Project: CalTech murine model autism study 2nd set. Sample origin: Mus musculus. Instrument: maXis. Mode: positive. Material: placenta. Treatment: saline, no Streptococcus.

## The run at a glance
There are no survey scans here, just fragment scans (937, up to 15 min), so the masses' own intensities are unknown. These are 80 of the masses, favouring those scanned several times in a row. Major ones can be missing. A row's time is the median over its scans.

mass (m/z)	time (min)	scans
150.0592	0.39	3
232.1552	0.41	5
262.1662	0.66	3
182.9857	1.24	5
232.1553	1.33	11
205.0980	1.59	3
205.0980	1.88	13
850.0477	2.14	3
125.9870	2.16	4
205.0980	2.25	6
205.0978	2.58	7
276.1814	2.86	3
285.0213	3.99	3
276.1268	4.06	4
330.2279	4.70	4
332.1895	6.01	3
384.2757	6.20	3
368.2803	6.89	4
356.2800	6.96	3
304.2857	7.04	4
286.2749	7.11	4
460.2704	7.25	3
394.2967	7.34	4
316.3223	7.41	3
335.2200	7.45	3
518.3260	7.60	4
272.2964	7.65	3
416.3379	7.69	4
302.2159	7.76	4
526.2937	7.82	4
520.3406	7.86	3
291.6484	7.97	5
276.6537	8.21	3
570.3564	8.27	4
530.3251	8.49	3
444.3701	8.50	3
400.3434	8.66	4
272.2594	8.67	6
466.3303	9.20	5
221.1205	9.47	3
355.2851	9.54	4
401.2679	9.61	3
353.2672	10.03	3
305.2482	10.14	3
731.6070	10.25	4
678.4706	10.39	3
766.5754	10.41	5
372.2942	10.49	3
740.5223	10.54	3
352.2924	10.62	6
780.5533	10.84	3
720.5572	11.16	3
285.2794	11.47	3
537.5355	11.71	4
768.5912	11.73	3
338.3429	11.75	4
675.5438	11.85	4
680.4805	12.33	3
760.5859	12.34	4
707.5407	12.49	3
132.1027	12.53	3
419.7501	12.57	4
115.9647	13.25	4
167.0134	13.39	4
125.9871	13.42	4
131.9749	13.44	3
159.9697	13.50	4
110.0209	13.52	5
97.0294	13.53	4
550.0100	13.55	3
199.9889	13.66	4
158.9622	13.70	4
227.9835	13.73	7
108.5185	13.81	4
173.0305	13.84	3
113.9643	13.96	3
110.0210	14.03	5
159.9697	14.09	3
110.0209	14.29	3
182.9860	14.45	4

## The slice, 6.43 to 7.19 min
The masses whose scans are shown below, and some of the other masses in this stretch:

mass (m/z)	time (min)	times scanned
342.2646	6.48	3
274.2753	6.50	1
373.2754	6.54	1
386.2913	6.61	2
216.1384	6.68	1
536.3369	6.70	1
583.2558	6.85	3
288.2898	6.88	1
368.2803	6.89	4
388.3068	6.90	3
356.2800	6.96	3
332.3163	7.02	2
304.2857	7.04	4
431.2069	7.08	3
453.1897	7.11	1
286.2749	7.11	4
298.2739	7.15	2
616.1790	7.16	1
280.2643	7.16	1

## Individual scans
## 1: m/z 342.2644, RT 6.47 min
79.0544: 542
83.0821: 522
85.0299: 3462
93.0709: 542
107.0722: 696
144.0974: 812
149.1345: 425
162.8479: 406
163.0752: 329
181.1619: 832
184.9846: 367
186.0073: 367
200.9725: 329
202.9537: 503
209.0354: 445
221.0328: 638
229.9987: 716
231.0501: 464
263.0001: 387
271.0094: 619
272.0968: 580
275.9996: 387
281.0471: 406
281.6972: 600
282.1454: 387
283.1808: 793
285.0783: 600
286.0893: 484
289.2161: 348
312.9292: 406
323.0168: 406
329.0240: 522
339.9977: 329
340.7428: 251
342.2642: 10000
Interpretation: Tentative composition C19H36NO4+.

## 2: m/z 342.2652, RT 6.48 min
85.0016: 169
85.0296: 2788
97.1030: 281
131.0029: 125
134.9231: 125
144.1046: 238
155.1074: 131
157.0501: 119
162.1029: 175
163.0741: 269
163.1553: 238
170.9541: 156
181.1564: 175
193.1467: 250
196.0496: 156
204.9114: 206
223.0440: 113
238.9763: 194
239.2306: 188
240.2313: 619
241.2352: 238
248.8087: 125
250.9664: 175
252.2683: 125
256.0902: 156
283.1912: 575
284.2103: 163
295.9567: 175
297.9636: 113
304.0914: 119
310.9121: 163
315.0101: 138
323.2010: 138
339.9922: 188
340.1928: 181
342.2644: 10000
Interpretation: Mass differences fit C3H9N to 283.1912. Tentative composition C19H36NO4+. Estimated probability 0.80. Likely class: Fatty Acyls.

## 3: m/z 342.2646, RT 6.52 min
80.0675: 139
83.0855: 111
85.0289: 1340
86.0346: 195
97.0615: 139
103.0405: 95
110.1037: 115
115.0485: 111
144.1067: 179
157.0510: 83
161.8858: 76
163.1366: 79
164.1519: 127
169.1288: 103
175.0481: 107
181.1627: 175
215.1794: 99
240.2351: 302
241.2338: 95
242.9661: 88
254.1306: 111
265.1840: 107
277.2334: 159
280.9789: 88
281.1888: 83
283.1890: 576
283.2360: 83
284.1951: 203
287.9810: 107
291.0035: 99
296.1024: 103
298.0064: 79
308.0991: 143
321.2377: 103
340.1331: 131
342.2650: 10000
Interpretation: Ion formula C19H36NO4+; adduct and structure open.

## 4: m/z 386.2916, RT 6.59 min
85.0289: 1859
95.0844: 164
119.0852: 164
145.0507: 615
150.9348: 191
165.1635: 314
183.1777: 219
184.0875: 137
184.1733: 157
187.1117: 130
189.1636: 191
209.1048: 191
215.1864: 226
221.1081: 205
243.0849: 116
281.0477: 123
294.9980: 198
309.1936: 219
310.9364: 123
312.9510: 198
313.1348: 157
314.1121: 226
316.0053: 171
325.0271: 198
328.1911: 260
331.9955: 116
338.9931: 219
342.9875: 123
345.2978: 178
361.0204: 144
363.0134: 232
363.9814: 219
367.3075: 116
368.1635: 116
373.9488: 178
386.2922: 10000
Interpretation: Tentative composition C21H40NO5+.

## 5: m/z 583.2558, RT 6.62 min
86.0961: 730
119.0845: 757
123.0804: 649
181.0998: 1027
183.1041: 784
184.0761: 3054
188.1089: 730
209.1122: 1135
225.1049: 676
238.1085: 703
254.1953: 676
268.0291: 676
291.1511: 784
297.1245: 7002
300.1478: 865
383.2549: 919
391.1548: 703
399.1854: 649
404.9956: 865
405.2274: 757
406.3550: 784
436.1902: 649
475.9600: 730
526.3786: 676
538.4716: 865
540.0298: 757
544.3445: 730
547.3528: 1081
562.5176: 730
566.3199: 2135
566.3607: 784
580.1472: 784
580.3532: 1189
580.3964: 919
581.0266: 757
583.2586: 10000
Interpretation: Fragments with one fitting formula: 86.0961 C5H12N+. No formula scored well. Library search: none.

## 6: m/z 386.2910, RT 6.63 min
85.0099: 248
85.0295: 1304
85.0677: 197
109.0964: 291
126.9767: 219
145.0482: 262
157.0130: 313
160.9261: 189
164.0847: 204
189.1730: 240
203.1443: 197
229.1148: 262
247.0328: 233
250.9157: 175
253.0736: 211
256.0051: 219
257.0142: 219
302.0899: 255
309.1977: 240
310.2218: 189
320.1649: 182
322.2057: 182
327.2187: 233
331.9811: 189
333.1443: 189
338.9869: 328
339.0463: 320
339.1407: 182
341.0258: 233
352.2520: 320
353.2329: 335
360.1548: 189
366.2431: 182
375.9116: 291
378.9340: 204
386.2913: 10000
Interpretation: Mass differences fit C3H9N to 327.2187. Tentative composition C21H40NO5+.

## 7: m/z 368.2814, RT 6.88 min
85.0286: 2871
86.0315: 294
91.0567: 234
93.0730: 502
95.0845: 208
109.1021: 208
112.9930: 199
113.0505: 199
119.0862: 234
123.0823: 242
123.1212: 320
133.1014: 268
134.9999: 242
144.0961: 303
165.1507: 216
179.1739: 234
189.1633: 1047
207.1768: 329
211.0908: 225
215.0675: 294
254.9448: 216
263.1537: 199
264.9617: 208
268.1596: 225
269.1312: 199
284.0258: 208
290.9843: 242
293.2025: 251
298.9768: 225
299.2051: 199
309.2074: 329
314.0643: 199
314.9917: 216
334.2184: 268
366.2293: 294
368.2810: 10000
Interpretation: Mass differences fit C3H9N to 309.2074. Ion formula C21H38NO4+; adduct and structure open.

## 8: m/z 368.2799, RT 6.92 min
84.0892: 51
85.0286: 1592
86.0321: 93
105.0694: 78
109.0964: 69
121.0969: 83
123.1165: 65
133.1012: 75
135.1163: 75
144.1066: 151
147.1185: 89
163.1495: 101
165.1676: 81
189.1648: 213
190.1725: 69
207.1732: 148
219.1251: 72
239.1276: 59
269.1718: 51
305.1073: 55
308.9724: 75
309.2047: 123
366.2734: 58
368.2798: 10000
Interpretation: Ion formula C21H38NO4+; adduct and structure open. A better scan would help confirm this. Estimated probability 0.95.

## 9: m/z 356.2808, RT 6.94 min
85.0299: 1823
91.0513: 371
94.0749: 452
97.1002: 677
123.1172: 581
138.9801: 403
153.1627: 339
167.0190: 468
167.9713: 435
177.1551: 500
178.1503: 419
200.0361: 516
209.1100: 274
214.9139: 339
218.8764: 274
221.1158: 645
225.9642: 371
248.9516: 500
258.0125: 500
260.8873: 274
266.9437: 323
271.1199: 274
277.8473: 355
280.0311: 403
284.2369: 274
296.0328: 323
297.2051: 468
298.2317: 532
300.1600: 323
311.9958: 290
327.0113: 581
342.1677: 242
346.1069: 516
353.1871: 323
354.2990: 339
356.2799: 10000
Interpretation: Ion formula C20H38NO4+; adduct and structure open. A better scan would help confirm this.

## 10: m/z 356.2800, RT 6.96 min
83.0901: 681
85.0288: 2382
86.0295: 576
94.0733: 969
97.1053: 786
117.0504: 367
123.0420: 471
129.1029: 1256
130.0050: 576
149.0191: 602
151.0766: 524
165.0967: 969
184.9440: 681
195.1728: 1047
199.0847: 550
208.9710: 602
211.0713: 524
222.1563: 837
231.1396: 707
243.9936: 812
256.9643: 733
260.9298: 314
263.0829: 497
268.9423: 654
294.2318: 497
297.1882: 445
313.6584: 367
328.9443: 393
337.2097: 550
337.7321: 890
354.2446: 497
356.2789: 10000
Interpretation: Fragments with one fitting formula: 151.0766 C9H11O2+, 129.1029 C6H13N2O+, 85.0288 C4H5O2+. No formula scored well. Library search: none.

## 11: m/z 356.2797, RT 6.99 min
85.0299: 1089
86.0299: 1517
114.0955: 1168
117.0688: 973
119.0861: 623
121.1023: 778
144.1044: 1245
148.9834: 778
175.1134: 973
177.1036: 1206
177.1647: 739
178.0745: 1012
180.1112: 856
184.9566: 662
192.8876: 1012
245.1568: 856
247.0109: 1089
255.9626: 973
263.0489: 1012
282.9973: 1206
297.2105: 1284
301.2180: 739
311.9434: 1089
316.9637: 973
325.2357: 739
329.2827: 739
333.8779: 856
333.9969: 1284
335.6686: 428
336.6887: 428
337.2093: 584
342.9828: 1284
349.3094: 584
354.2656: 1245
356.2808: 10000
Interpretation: Tentative composition C20H38NO4+. A better scan would help confirm this. Much of the strong signal is not assigned to this ion.

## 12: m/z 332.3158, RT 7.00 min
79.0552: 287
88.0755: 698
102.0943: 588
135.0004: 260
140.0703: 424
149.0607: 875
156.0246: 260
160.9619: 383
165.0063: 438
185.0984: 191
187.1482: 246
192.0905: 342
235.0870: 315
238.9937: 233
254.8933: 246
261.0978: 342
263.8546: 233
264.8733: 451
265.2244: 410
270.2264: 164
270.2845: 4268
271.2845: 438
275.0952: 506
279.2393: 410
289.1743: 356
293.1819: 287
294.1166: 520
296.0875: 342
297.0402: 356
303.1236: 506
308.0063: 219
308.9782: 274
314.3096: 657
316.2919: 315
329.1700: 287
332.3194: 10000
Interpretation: Tentative composition C19H42NO3+. A better scan would help confirm this.

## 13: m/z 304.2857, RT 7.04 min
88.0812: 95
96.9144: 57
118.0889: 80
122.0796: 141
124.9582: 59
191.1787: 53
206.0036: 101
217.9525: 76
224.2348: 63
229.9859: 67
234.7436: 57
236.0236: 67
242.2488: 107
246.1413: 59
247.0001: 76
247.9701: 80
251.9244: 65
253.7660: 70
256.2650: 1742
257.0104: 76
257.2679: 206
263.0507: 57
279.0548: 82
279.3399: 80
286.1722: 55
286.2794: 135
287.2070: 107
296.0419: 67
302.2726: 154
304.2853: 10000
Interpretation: Tentative composition C17H38NO3+. A better scan would help confirm this. Estimated probability 0.87.

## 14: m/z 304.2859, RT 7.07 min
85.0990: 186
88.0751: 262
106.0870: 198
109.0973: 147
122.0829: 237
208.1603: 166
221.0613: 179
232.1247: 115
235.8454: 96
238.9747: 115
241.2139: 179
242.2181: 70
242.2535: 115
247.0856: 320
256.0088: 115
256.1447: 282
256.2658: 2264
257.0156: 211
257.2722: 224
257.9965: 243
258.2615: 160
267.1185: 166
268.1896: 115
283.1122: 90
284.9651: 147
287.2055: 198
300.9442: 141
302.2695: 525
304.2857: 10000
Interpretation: Tentative composition C17H38NO3+. Estimated probability 0.57.

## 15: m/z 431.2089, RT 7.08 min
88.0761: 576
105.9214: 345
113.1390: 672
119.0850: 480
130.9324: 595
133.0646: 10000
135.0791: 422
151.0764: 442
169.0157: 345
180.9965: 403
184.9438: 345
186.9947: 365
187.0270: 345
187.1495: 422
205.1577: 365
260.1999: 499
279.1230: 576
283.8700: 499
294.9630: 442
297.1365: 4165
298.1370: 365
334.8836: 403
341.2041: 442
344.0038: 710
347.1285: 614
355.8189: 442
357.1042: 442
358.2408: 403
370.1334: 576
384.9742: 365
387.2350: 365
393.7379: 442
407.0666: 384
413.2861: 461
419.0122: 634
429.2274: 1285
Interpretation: Tentative composition C25H27N4O3+. Estimated probability 0.53.

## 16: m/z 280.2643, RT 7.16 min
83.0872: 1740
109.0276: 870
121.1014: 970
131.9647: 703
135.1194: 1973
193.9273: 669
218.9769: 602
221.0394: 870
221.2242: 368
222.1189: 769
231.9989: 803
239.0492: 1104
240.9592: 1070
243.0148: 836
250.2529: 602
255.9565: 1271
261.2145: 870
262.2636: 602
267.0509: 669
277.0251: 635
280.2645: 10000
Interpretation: Tentative composition C18H34NO+.

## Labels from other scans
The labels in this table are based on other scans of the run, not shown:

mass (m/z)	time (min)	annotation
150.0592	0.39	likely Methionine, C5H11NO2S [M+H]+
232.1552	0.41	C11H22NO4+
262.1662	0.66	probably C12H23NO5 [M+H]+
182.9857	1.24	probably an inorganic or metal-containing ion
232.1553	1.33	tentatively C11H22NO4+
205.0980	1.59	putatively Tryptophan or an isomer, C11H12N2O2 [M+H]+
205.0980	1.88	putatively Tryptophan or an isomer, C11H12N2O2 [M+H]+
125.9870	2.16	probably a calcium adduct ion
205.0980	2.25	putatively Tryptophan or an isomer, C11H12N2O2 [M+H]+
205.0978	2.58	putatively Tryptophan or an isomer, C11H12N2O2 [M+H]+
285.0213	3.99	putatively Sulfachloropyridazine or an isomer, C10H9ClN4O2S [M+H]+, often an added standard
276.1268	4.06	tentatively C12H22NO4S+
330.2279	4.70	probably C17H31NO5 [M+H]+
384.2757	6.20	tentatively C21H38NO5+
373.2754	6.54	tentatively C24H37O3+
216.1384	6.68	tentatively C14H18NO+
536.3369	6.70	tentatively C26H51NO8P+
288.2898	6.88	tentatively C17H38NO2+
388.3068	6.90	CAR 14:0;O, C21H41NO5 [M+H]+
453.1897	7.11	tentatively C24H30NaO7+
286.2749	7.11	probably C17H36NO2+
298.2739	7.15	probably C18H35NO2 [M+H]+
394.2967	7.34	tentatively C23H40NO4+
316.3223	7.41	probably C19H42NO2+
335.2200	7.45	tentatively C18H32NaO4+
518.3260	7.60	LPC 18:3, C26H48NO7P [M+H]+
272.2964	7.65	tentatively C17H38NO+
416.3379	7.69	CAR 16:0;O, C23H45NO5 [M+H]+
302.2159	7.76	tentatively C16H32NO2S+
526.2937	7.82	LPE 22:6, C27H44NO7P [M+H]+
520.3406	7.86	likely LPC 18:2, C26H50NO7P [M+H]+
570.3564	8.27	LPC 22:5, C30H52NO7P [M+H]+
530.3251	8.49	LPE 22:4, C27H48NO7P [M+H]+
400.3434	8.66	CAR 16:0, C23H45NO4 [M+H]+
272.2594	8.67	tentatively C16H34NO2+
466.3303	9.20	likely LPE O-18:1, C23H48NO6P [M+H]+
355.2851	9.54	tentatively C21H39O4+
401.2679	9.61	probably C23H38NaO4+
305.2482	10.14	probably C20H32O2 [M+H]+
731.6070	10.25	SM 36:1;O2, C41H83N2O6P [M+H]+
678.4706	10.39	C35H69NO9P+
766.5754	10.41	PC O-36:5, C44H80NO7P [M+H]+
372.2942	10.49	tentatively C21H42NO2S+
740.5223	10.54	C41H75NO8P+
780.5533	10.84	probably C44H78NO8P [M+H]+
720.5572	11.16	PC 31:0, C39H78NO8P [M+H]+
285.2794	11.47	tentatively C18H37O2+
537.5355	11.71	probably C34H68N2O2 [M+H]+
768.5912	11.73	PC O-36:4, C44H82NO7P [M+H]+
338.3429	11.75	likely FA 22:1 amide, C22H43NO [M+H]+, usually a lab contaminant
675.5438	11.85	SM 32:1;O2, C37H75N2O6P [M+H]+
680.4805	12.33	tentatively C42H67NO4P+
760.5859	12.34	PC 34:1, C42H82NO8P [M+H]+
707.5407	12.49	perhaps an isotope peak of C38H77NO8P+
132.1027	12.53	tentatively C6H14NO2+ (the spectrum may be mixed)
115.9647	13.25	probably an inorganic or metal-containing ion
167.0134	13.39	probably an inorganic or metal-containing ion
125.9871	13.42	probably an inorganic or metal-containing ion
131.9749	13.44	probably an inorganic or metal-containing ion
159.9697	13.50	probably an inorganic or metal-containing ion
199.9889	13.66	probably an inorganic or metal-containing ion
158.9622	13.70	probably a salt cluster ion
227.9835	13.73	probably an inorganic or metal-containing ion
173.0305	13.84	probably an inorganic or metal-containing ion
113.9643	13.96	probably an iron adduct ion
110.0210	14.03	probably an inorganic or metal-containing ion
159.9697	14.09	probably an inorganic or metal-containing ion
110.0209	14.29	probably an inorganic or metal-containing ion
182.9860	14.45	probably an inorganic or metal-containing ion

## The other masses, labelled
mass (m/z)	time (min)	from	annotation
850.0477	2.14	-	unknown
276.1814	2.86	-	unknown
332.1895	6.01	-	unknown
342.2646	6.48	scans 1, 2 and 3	tentatively C19H36NO4+
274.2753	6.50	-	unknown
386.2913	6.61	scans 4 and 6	tentatively C21H40NO5+
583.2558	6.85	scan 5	unknown
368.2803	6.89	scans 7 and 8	probably C21H38NO4+
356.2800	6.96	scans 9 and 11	probably C20H38NO4+
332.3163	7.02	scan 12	tentatively C19H42NO3+
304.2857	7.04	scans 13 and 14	tentatively C17H38NO3+
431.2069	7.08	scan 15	tentatively C25H27N4O3+
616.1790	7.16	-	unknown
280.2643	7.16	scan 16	tentatively C18H34NO+
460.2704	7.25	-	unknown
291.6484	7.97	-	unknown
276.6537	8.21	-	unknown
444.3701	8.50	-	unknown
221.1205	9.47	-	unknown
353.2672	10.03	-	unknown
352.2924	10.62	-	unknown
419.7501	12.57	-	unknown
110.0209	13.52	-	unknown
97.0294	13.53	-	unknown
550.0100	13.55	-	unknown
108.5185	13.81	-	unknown